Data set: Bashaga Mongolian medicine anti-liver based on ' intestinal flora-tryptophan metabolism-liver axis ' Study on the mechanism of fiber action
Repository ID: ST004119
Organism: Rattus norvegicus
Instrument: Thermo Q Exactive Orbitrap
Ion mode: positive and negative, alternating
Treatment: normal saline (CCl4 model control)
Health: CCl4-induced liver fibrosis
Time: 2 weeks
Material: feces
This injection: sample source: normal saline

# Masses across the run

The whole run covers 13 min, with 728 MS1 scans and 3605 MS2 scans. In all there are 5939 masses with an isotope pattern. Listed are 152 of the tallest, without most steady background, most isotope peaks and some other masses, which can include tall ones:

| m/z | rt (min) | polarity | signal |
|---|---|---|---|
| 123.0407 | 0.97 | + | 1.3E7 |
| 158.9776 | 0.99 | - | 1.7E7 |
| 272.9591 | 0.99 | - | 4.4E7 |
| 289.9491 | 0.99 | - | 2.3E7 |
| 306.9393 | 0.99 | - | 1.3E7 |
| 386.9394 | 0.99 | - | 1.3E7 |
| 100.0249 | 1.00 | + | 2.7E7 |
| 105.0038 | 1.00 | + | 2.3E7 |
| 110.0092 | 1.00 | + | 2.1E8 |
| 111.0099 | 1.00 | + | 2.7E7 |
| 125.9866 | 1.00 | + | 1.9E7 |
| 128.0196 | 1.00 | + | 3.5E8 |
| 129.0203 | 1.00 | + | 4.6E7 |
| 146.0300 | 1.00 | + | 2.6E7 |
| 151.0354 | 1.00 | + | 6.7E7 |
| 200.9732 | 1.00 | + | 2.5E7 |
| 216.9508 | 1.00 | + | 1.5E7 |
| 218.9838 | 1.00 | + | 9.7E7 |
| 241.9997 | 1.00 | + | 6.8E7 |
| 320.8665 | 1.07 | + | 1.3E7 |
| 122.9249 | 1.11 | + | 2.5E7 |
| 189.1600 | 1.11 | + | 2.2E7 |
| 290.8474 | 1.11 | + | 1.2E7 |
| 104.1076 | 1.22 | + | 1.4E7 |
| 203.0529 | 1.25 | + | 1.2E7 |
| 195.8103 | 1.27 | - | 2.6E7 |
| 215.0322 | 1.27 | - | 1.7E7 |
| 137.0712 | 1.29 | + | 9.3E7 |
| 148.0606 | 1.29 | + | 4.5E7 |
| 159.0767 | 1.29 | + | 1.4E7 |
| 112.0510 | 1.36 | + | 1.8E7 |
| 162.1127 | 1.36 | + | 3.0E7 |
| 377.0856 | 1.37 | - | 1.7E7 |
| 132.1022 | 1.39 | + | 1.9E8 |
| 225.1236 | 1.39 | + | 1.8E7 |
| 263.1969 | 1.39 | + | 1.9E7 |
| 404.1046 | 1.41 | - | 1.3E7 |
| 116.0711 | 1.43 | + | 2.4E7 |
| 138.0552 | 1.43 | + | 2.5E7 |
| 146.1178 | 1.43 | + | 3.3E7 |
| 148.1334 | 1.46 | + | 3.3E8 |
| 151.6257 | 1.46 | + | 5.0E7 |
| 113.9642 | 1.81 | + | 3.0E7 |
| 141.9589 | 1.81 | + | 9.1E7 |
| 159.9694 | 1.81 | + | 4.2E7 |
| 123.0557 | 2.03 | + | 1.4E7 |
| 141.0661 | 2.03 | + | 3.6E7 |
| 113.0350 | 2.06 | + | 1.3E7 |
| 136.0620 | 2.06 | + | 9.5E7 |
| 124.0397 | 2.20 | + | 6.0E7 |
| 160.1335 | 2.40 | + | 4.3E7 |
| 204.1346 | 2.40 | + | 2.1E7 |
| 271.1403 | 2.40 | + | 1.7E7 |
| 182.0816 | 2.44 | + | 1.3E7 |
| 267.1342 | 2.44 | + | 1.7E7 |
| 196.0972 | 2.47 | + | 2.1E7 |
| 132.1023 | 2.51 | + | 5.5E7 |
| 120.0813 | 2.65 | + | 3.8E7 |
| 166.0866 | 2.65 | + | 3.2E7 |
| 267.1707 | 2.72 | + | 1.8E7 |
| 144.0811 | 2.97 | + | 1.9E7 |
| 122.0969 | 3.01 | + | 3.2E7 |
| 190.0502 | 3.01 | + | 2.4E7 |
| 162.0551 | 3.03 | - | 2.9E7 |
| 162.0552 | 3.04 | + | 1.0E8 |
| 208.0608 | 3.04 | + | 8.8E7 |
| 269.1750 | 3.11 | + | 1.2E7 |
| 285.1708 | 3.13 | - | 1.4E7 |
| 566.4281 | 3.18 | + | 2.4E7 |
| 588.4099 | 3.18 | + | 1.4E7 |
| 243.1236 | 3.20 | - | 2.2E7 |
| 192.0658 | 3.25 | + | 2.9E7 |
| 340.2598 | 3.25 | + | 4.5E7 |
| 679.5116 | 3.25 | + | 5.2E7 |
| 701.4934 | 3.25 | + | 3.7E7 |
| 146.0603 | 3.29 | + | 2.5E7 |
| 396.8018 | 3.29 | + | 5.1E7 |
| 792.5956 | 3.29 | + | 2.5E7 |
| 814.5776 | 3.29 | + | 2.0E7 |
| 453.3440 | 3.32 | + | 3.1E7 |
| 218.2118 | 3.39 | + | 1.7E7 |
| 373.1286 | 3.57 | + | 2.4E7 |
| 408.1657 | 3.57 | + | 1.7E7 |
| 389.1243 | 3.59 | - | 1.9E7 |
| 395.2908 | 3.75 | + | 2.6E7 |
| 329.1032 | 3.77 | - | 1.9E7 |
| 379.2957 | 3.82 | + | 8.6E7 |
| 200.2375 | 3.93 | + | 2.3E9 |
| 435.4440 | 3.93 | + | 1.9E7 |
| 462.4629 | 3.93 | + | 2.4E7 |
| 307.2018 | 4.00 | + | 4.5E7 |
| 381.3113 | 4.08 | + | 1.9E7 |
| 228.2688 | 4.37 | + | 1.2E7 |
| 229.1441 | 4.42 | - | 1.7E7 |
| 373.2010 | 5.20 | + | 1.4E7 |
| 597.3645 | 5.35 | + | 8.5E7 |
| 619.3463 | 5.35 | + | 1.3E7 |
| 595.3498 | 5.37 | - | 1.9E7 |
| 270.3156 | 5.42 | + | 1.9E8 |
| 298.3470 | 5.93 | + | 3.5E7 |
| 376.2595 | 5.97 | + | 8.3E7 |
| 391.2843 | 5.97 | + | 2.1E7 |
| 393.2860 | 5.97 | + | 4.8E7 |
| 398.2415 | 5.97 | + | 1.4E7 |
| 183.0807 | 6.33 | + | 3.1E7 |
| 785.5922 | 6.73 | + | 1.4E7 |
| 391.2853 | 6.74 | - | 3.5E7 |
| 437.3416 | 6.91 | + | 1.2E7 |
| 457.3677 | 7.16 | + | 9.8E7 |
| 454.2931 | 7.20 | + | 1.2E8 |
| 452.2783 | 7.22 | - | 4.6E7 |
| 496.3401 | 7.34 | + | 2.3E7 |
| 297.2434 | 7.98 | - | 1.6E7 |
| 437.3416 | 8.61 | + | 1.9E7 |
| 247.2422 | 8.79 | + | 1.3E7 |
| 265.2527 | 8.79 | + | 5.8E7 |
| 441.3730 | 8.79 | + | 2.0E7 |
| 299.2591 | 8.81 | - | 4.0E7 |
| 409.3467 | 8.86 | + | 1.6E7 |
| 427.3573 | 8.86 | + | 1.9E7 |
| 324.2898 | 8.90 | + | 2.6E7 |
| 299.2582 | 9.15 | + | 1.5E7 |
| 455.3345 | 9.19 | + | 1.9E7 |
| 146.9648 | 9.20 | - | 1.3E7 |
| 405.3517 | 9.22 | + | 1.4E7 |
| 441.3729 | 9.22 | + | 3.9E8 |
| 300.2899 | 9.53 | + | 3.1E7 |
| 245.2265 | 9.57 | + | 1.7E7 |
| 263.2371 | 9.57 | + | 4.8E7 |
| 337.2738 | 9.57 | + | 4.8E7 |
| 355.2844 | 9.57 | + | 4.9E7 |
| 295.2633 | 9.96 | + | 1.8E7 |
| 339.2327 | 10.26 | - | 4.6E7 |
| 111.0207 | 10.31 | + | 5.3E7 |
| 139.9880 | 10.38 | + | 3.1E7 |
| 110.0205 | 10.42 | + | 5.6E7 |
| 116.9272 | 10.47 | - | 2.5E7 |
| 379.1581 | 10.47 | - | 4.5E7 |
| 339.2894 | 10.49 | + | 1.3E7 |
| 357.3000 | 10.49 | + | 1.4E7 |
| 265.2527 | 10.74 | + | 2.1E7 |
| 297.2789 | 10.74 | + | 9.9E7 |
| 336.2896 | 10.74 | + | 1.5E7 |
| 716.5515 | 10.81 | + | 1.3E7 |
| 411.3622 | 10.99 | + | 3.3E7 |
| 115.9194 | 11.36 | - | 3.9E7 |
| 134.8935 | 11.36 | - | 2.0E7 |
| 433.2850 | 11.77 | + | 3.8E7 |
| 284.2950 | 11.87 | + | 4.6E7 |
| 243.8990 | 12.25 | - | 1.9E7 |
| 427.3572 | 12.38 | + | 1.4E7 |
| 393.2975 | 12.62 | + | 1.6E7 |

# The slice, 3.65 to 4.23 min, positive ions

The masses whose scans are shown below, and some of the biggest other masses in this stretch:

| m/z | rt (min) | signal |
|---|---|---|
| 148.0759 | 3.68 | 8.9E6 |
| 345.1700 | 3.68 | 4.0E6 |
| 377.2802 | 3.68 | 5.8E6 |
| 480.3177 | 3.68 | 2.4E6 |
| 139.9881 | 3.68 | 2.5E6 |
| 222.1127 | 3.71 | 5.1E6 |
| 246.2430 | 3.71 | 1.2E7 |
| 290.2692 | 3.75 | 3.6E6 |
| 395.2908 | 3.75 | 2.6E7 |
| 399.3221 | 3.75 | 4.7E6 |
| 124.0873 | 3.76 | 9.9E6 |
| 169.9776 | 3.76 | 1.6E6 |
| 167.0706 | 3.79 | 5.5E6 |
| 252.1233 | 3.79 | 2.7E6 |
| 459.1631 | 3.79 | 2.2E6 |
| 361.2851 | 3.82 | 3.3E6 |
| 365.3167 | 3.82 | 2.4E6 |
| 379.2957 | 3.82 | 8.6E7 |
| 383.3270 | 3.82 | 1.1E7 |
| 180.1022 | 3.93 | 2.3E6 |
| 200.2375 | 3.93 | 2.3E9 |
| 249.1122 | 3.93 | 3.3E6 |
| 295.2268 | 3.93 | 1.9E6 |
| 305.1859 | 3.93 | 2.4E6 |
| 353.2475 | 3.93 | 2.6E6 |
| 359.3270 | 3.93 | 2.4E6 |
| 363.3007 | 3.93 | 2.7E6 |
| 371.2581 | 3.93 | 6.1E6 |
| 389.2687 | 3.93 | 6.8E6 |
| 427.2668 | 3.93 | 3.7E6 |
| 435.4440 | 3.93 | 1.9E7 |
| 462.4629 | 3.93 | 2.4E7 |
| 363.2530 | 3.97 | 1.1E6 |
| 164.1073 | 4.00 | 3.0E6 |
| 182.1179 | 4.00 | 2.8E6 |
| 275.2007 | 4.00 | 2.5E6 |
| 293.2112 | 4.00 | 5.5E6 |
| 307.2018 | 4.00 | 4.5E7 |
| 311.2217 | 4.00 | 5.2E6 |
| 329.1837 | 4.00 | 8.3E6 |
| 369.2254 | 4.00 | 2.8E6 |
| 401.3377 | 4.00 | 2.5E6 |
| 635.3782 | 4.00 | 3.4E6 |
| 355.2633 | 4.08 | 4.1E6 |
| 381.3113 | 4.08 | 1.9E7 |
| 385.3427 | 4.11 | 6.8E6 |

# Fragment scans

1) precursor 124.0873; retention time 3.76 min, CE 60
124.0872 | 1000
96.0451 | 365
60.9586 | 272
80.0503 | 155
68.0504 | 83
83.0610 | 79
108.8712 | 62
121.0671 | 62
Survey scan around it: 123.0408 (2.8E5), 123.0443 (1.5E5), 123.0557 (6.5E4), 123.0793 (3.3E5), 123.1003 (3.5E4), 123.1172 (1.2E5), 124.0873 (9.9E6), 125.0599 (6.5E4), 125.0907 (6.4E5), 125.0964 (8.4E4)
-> The ion is C6H10N3+. A better scan would help confirm this.

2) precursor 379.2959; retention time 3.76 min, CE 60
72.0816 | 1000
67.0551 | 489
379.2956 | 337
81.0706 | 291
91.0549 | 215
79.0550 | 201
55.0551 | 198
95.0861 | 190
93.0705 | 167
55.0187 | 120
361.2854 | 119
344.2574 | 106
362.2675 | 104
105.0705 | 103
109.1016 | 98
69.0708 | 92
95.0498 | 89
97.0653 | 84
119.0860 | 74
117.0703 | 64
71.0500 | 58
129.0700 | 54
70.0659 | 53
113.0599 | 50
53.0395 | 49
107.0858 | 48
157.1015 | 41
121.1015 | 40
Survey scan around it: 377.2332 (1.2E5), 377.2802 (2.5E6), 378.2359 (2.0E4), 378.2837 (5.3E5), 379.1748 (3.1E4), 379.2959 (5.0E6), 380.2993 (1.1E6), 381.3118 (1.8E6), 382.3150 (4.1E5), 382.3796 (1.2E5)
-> Best ion formula, uncertain: C22H39N2O3+. A better scan would help confirm this. Confidence 0.76.
Peaks: 379.2956 C22H39N2O3+ precursor | 157.1015 C12H13+ | 129.0700 C10H9+ | 121.1015 C9H13+ | 119.0860 C9H11+ | 117.0703 C9H9+ | 113.0599 C6H9O2+ | 109.1016 C8H13+ | 107.0858 C8H11+ | 105.0705 C8H9+ | 97.0653 C6H9O+ | 95.0861 C7H11+ | 95.0498 C6H7O+ | 93.0705 C7H9+ | 91.0549 C7H7+ | 81.0706 C6H9+ | 79.0550 C6H7+ | 72.0816 C4H10N+ | 71.0500 C4H7O+ | 70.0659 C4H8N+ | 69.0708 C5H9+ | 67.0551 C5H7+ | 55.0551 C4H7+ | 55.0187 C3H3O+ | 53.0395 C4H5+

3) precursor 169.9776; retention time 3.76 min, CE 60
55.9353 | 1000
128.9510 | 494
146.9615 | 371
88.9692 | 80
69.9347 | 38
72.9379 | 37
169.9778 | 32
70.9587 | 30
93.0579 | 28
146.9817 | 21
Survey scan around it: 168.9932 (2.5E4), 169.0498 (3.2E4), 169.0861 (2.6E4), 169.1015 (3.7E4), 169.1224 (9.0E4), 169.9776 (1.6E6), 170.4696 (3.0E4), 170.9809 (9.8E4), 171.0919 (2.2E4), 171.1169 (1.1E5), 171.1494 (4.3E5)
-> Reads as inorganic or metal-containing ion. Confidence 0.80.

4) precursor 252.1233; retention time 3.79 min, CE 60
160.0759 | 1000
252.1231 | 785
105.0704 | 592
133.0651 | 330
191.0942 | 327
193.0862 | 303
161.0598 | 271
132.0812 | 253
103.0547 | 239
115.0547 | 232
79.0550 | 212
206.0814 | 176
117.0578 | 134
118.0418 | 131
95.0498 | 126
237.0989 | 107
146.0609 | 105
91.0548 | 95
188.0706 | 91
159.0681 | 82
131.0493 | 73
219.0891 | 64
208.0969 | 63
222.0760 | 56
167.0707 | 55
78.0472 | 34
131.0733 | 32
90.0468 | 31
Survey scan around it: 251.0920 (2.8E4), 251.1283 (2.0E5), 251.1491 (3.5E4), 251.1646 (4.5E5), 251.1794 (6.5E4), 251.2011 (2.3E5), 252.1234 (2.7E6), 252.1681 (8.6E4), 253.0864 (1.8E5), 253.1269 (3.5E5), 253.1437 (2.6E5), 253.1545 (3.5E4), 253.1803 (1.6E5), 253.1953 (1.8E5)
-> The ion is C13H18NO4+. Confidence 0.91.
Peaks: 252.1231 C13H18NO4+ precursor | 208.0969 C11H14NO3+ loss of C2H4O | 206.0814 C11H12NO3+ loss of C2H6O | 193.0862 C11H13O3+ loss of C2H5NO | 191.0942 C11H13NO2+• | 188.0706 C11H10NO2+ | 167.0707 C9H11O3+ loss of C4H7NO | 161.0598 C10H9O2+ loss of C3H9NO2 | 160.0759 C10H10NO+ loss of C3H8O3 | 146.0609 C9H8NO+ | 133.0651 C9H9O+ | 132.0812 C9H10N+ | 131.0493 C9H7O+ | 118.0418 C8H6O+• | 117.0578 C8H7N+• | 115.0547 C9H7+ | 105.0704 C8H9+ | 103.0547 C8H7+ | 95.0498 C6H7O+ | 91.0548 C7H7+ | 79.0550 C6H7+

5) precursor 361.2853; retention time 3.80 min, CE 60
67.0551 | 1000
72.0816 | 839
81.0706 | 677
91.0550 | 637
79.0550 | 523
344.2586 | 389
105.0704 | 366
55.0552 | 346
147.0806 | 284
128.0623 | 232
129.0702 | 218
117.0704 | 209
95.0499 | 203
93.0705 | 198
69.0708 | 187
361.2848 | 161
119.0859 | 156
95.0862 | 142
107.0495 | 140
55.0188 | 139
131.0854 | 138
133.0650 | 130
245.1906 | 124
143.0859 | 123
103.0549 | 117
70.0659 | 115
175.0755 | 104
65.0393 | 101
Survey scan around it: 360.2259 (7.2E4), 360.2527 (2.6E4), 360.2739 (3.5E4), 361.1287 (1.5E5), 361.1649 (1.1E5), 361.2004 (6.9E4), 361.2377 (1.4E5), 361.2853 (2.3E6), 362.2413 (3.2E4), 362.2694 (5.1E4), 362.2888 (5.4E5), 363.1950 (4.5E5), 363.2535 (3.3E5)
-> Ion C22H37N2O2+, likely [M+H]+ of C22H36N2O2; structure open. Confidence 0.81.
Peaks: 361.2848 C22H37N2O2+ precursor | 245.1906 C17H25O+ | 175.0755 C11H11O2+ | 147.0806 C10H11O+ | 143.0859 C11H11+ | 133.0650 C9H9O+ | 131.0854 C10H11+ | 129.0702 C10H9+ | 128.0623 C10H8+• | 119.0859 C9H11+ | 117.0704 C9H9+ | 107.0495 C7H7O+ | 105.0704 C8H9+ | 103.0549 C8H7+ | 95.0862 C7H11+ | 95.0499 C6H7O+ | 93.0705 C7H9+ | 91.0550 C7H7+ | 81.0706 C6H9+ | 79.0550 C6H7+ | 72.0816 C4H10N+ | 70.0659 C4H8N+ | 69.0708 C5H9+ | 67.0551 C5H7+ | 65.0393 C5H5+ | 55.0552 C4H7+ | 55.0188 C3H3O+

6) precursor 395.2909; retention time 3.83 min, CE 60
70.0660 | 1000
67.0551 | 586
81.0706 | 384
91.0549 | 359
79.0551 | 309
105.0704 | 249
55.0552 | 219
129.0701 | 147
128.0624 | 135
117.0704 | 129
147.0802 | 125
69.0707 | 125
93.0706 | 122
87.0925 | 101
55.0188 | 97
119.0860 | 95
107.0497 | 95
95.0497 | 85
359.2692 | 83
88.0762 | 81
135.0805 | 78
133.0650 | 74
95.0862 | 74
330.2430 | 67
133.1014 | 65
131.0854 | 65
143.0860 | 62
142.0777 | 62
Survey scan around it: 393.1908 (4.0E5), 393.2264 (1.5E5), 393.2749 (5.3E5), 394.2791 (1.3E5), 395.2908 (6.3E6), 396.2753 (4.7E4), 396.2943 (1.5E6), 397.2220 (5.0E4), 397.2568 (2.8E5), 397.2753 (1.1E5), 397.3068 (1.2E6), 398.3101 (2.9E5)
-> Best ion formula, uncertain: C22H39N2O4+. Confidence 0.69.
Peaks: 147.0802 C10H11O+ | 143.0860 C11H11+ | 135.0805 C9H11O+ | 133.1014 C10H13+ | 133.0650 C9H9O+ | 131.0854 C10H11+ | 129.0701 C10H9+ | 128.0624 C10H8+• | 119.0860 C9H11+ | 117.0704 C9H9+ | 107.0497 C7H7O+ | 105.0704 C8H9+ | 95.0862 C7H11+ | 95.0497 C6H7O+ | 93.0706 C7H9+ | 91.0549 C7H7+ | 88.0762 C4H10NO+ | 87.0925 C4H11N2+ | 81.0706 C6H9+ | 79.0551 C6H7+ | 70.0660 C4H8N+ | 69.0707 C5H9+ | 67.0551 C5H7+ | 55.0552 C4H7+ | 55.0188 C3H3O+

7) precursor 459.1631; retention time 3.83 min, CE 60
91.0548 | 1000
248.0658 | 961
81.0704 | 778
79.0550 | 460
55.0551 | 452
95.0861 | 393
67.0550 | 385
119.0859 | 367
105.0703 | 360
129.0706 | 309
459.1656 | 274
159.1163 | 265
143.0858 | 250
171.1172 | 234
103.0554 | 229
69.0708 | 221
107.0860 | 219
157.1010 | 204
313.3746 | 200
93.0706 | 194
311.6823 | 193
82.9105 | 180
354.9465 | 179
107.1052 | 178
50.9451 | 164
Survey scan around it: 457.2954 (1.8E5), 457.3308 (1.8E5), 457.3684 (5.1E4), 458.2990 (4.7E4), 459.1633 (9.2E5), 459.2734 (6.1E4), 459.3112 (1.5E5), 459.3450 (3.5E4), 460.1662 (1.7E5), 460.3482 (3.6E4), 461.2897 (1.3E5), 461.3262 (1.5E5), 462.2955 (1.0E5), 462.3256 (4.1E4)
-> Best ion formula, uncertain: C22H28NaO9+. Confidence 0.66.
Peaks: 459.1656 C22H28NaO9+ precursor | 248.0658 C11H13NaO5+• | 171.1172 C13H15+ | 143.0858 C11H11+ | 129.0706 C10H9+ | 119.0859 C9H11+ | 107.0860 C8H11+ | 105.0703 C8H9+ | 103.0554 C8H7+ | 95.0861 C7H11+ | 93.0706 C7H9+ | 91.0548 C7H7+ | 81.0704 C6H9+ | 79.0550 C6H7+ | 69.0708 C5H9+ | 67.0550 C5H7+ | 55.0551 C4H7+

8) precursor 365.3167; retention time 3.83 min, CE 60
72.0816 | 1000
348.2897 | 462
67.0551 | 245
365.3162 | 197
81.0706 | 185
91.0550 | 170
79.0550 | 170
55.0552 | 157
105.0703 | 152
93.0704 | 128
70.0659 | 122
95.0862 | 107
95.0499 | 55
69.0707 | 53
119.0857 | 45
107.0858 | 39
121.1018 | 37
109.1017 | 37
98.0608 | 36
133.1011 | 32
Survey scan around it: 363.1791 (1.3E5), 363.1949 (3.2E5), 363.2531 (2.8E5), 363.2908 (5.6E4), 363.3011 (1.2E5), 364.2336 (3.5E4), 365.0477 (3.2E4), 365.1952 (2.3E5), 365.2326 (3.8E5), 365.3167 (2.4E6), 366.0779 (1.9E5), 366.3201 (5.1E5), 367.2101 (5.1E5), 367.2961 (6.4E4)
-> Tentatively the lipid FA 18:3;O amide of putrescine (C22H40N2O2, [M+H]+). Confidence 0.81.
Peaks: 365.3162 C22H41N2O2+ precursor | 119.0857 C9H11+ | 105.0703 C8H9+ | 95.0862 C7H11+ | 95.0499 C6H7O+ | 93.0704 C7H9+ | 91.0550 C7H7+ | 81.0706 C6H9+ | 79.0550 C6H7+ | 72.0816 C4H10N+ | 70.0659 C4H8N+ | 69.0707 C5H9+ | 67.0551 C5H7+ | 55.0552 C4H7+

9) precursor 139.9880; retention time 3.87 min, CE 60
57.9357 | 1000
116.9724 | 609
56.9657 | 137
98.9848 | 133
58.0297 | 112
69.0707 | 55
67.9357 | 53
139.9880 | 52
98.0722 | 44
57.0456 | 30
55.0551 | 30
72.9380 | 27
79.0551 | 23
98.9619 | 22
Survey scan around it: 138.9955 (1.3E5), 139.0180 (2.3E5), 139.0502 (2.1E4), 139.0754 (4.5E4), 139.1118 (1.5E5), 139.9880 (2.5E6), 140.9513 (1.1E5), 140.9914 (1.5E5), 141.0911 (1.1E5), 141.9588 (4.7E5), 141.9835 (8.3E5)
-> Reads as inorganic or metal-containing ion. Confidence 0.80.

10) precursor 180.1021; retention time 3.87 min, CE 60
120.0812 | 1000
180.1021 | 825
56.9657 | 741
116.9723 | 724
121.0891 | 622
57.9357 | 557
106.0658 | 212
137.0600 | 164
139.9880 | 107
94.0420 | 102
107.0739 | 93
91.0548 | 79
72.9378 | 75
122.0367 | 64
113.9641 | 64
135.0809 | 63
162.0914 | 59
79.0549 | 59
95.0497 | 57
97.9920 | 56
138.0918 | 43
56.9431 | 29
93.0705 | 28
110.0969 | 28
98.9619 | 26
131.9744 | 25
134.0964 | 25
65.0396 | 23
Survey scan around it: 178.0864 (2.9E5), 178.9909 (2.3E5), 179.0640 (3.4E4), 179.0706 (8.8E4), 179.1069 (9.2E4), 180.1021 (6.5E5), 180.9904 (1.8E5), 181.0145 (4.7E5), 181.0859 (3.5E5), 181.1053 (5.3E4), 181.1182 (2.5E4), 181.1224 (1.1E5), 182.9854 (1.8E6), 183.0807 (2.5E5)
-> The ion is C10H14NO2+.

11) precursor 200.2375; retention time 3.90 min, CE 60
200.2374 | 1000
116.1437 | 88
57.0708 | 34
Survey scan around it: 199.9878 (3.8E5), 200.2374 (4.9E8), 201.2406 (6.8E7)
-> The ion is C13H30N+. Confidence 0.97. Likely class: Organonitrogen compounds. A better scan would help confirm this.
Peaks: 200.2374 C13H30N+ precursor | 116.1437 C7H18N+ loss of C6H12 | 57.0708 C4H9+

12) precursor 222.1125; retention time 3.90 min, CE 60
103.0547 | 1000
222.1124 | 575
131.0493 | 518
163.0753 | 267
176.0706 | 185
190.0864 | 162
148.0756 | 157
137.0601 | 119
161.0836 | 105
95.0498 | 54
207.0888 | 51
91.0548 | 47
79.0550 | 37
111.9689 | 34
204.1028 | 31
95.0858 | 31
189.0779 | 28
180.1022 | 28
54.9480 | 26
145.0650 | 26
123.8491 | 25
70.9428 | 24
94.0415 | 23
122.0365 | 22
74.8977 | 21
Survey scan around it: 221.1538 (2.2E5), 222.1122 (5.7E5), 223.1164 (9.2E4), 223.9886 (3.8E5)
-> The ion is C12H16NO3+. Confidence 0.99.
Peaks: 222.1124 C12H16NO3+ precursor | 190.0864 C11H12NO2+ loss of CH4O | 176.0706 C10H10NO2+ loss of C2H6O | 163.0753 C10H11O2+ loss of C2H5NO | 161.0836 C10H11NO+• | 148.0756 C9H10NO+ loss of C3H6O2 | 137.0601 C8H9O2+ loss of C4H7NO | 131.0493 C9H7O+ loss of C3H9NO2 | 103.0547 C8H7+ | 95.0498 C6H7O+ | 91.0548 C7H7+
Structure candidates for C12H15NO3 [M+H]+, most likely first: N-[3-(4-hydroxy-3-methoxyphenyl)prop-2-enyl]acetamide, COc1cc(C=CCNC(C)=O)ccc1O, p=0.28 | none of these, p=0.72

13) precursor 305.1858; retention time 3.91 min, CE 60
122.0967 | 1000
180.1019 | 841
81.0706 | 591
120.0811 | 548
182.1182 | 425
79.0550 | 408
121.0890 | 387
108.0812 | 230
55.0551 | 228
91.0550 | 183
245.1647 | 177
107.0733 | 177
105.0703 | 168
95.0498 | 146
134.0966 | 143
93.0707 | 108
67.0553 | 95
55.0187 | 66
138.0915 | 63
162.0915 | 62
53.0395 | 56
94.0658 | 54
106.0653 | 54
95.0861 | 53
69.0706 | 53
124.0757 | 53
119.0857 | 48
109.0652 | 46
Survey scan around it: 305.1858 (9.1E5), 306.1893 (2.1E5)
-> Losses from the precursor: C2H4O2 to 245.1647. Low-mass fragments fit 134.0966 C9H12N+, 122.0967 C8H12N+, 120.0811 C8H10N+, 108.0812 C7H10N+, 106.0653 C7H8N+, 105.0703 C8H9+, 95.0861 C7H11+, 95.0498 C6H7O+, 94.0658 C6H8N+, 93.0707 C7H9+, 91.0550 C7H7+, 81.0706 C6H9+, 79.0550 C6H7+, 69.0706 C5H9+. Often a marker: 120.0811 (phenylalanine immonium), 91.0550 (benzyl or tropylium); isomers are possible.

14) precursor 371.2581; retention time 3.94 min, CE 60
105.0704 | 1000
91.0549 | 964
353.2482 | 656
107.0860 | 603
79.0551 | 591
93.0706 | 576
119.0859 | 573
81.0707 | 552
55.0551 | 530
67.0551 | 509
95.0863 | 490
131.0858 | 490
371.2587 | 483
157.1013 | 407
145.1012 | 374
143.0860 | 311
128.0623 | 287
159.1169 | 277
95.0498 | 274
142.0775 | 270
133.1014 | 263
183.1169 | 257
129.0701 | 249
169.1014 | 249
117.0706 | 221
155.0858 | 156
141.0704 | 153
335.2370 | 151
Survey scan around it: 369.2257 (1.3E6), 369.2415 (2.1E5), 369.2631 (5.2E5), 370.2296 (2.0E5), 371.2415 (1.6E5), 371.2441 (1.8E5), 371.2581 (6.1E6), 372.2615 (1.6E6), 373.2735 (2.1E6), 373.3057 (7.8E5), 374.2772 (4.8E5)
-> Level 3: related to the [M+H-H2O]+ ion of Gitoxigenin, CC12CCC(O)CC1CCC1C2CCC2(C)C(C3=CC(=O)OC3)C(O)CC12O, with +CH2 -O (-1.9793 Da). That gives C24H35O3+. The link is tentative.
Peaks: 371.2587 C24H35O3+ precursor | 353.2482 C24H33O2+ loss of H2O | 183.1169 C14H15+ | 169.1014 C13H13+ | 159.1169 C12H15+ | 157.1013 C12H13+ | 155.0858 C12H11+ | 145.1012 C11H13+ | 143.0860 C11H11+ | 142.0775 C11H10+• | 141.0704 C11H9+ | 133.1014 C10H13+ | 131.0858 C10H11+ | 129.0701 C10H9+ | 119.0859 C9H11+ | 117.0706 C9H9+ | 107.0860 C8H11+ | 105.0704 C8H9+ | 95.0863 C7H11+ | 93.0706 C7H9+ | 91.0549 C7H7+ | 81.0707 C6H9+ | 79.0551 C6H7+ | 67.0551 C5H7+

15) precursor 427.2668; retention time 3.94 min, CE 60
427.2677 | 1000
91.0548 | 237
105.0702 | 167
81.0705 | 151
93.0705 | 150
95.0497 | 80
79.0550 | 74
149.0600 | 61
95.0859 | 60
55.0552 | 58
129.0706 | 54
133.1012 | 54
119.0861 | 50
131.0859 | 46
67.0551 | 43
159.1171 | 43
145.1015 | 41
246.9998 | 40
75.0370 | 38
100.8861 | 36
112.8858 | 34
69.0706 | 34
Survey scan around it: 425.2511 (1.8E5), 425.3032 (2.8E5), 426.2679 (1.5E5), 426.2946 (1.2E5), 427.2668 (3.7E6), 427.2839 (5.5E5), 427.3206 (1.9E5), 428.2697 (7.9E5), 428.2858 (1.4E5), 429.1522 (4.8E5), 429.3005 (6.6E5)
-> Tentative formulas, best first: C27H39O2S+, score 0.64; C21H40NaO7+, score 0.20. Under C27H39O2S+: assigned ions: 159.1171 C12H15+, 149.0600 C9H9O2+, 145.1015 C11H13+, 133.1012 C10H13+, 131.0859 C10H11+, 129.0706 C10H9+, 119.0861 C9H11+, 105.0702 C8H9+, 95.0859 C7H11+, 95.0497 C6H7O+, 93.0705 C7H9+, 91.0548 C7H7+, 81.0705 C6H9+, 79.0550 C6H7+, 69.0706 C5H9+, 67.0551 C5H7+, 55.0552 C4H7+.

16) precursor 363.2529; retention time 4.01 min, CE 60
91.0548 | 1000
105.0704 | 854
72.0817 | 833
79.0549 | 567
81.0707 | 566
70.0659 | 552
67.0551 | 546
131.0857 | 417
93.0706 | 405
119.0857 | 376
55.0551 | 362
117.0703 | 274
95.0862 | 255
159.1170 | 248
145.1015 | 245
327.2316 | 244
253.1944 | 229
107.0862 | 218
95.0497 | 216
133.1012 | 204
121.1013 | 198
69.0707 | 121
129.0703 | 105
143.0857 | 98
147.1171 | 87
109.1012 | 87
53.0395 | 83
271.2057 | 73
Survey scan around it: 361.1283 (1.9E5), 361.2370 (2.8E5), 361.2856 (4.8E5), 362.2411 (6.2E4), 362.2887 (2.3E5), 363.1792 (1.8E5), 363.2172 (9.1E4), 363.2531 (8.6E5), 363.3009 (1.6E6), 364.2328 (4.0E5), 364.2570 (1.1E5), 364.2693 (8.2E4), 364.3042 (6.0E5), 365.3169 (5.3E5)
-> Low-mass fragments fit 147.1171 C11H15+, 145.1015 C11H13+, 129.0703 C10H9+, 121.1013 C9H13+, 119.0857 C9H11+, 117.0703 C9H9+, 109.1012 C8H13+, 107.0862 C8H11+, 105.0704 C8H9+, 95.0862 C7H11+, 95.0497 C6H7O+, 93.0706 C7H9+, 91.0548 C7H7+, 81.0707 C6H9+, 79.0549 C6H7+, 72.0817 C4H10N+, 70.0659 C4H8N+, 69.0707 C5H9+, 67.0551 C5H7+. Often a marker: 91.0548 (benzyl or tropylium), 70.0659 (proline immonium); isomers are possible. The spectrum may be mixed.

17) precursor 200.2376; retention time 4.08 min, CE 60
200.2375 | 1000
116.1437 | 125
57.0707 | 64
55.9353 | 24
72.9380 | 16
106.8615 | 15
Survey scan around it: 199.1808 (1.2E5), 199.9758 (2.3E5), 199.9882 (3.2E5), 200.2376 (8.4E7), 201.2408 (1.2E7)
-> The ion is C13H30N+. Confidence 1.00. Likely class: Organonitrogen compounds.
Peaks: 200.2375 C13H30N+ precursor | 116.1437 C7H18N+ loss of C6H12 | 57.0707 C4H9+

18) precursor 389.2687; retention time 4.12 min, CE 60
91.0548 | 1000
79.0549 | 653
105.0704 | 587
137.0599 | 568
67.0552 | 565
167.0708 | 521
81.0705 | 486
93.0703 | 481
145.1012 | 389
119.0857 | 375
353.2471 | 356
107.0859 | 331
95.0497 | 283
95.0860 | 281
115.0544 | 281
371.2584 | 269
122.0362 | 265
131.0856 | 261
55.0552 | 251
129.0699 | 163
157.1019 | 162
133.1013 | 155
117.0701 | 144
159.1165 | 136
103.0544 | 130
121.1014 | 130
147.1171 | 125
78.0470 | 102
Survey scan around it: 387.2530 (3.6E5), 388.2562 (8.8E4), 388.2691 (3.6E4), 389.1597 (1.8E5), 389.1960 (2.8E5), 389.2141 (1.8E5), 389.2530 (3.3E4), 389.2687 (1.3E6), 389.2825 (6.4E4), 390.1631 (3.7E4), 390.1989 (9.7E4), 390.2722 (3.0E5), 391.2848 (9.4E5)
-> The ion is C24H37O4+. Confidence 0.99.
Peaks: 167.0708 C9H11O3+ | 157.1019 C12H13+ | 147.1171 C11H15+ | 145.1012 C11H13+ | 137.0599 C8H9O2+ | 133.1013 C10H13+ | 131.0856 C10H11+ | 129.0699 C10H9+ | 122.0362 C7H6O2+• | 121.1014 C9H13+ | 119.0857 C9H11+ | 117.0701 C9H9+ | 115.0544 C9H7+ | 107.0859 C8H11+ | 105.0704 C8H9+ | 103.0544 C8H7+ | 95.0860 C7H11+ | 95.0497 C6H7O+ | 93.0703 C7H9+ | 91.0548 C7H7+ | 81.0705 C6H9+ | 79.0549 C6H7+ | 78.0470 C6H6+• | 67.0552 C5H7+ | 55.0552 C4H7+

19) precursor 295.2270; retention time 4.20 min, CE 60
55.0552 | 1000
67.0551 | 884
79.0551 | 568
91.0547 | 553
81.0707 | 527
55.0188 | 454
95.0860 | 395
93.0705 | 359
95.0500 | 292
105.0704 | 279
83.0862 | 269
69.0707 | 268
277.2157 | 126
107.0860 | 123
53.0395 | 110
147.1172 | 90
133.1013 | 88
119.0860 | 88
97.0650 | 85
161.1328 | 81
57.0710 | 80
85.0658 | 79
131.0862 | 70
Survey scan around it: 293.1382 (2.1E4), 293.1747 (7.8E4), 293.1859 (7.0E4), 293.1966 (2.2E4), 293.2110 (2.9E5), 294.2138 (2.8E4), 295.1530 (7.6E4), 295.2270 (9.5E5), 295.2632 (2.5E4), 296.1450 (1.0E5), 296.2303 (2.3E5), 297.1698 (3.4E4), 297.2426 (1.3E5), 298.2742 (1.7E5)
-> Ion C18H31O3+, likely [M+H]+ of C18H30O3; structure open. Confidence 0.73.
Peaks: 161.1328 C12H17+ | 147.1172 C11H15+ | 133.1013 C10H13+ | 131.0862 C10H11+ | 119.0860 C9H11+ | 107.0860 C8H11+ | 105.0704 C8H9+ | 97.0650 C6H9O+ | 95.0860 C7H11+ | 95.0500 C6H7O+ | 93.0705 C7H9+ | 91.0547 C7H7+ | 85.0658 C5H9O+ | 83.0862 C6H11+ | 81.0707 C6H9+ | 79.0551 C6H7+ | 69.0707 C5H9+ | 67.0551 C5H7+ | 57.0710 C4H9+ | 55.0552 C4H7+ | 55.0188 C3H3O+ | 53.0395 C4H5+

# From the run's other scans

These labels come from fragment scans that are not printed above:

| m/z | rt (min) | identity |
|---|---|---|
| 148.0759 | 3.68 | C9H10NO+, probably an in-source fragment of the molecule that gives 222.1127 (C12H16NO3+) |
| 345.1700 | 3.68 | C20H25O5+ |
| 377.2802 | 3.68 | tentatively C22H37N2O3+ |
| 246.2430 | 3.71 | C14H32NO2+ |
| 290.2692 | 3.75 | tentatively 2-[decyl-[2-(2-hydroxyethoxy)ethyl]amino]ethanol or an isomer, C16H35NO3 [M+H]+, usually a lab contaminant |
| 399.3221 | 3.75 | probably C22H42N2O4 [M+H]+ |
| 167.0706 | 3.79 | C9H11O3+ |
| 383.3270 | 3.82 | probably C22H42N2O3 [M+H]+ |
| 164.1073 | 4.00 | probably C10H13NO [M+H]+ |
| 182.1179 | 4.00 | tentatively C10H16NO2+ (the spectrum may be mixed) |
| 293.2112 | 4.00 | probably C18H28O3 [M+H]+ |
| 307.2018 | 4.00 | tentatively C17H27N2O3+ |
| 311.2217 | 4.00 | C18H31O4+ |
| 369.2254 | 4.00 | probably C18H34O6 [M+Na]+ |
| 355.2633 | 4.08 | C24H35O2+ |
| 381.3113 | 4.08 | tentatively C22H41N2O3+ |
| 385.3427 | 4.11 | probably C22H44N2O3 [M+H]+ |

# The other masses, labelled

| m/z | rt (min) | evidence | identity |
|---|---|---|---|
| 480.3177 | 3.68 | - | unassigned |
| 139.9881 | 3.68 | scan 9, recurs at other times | probably an inorganic or metal-containing ion (perhaps background, or a peak's tail) |
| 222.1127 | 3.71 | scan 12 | C12H16NO3+ |
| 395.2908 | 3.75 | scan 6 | tentatively C22H39N2O4+ |
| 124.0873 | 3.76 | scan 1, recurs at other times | probably C6H10N3+ (perhaps background, or a peak's tail) |
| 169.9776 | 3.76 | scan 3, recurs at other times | probably an inorganic or metal-containing ion (perhaps background, or a peak's tail) |
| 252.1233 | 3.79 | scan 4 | C13H18NO4+ |
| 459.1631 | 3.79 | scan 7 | tentatively C22H28NaO9+ |
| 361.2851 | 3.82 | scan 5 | probably C22H36N2O2 [M+H]+ |
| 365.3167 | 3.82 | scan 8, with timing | tentatively FA 18:3;O amide of putrescine, C22H40N2O2 [M+H]+, though it may just be [M+H-H2O]+ of the molecule that gives 383.3270 (C22H42N2O3) |
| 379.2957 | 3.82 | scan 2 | tentatively C22H39N2O3+ |
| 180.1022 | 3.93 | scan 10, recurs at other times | probably C10H14NO2+ (perhaps background, or a peak's tail) |
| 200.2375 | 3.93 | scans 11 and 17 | probably C13H30N+ |
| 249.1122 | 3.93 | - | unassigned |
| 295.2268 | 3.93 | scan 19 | probably C18H30O3 [M+H]+ |
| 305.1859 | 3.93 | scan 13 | unassigned |
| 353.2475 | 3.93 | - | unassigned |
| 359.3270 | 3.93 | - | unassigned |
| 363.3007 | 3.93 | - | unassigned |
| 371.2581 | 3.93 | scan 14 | C24H35O3+ |
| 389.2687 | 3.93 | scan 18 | C24H37O4+ |
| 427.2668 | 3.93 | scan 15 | unassigned |
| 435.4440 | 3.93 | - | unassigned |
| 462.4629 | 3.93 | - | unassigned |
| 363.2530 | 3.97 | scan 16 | unassigned |
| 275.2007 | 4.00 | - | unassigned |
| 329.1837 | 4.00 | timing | probably [M+Na]+ of the molecule that gives 307.2018 (tentatively C17H26N2O3) |
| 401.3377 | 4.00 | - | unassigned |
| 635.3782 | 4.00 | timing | probably [2M+Na]+ of the molecule that gives 307.2018 (tentatively C17H26N2O3) |

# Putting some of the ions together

- At 4.00 min, 3 masses probably come from one molecule, C17H26N2O3: 307.2018 [M+H]+, 329.1837 [M+Na]+ and 635.3782 [2M+Na]+.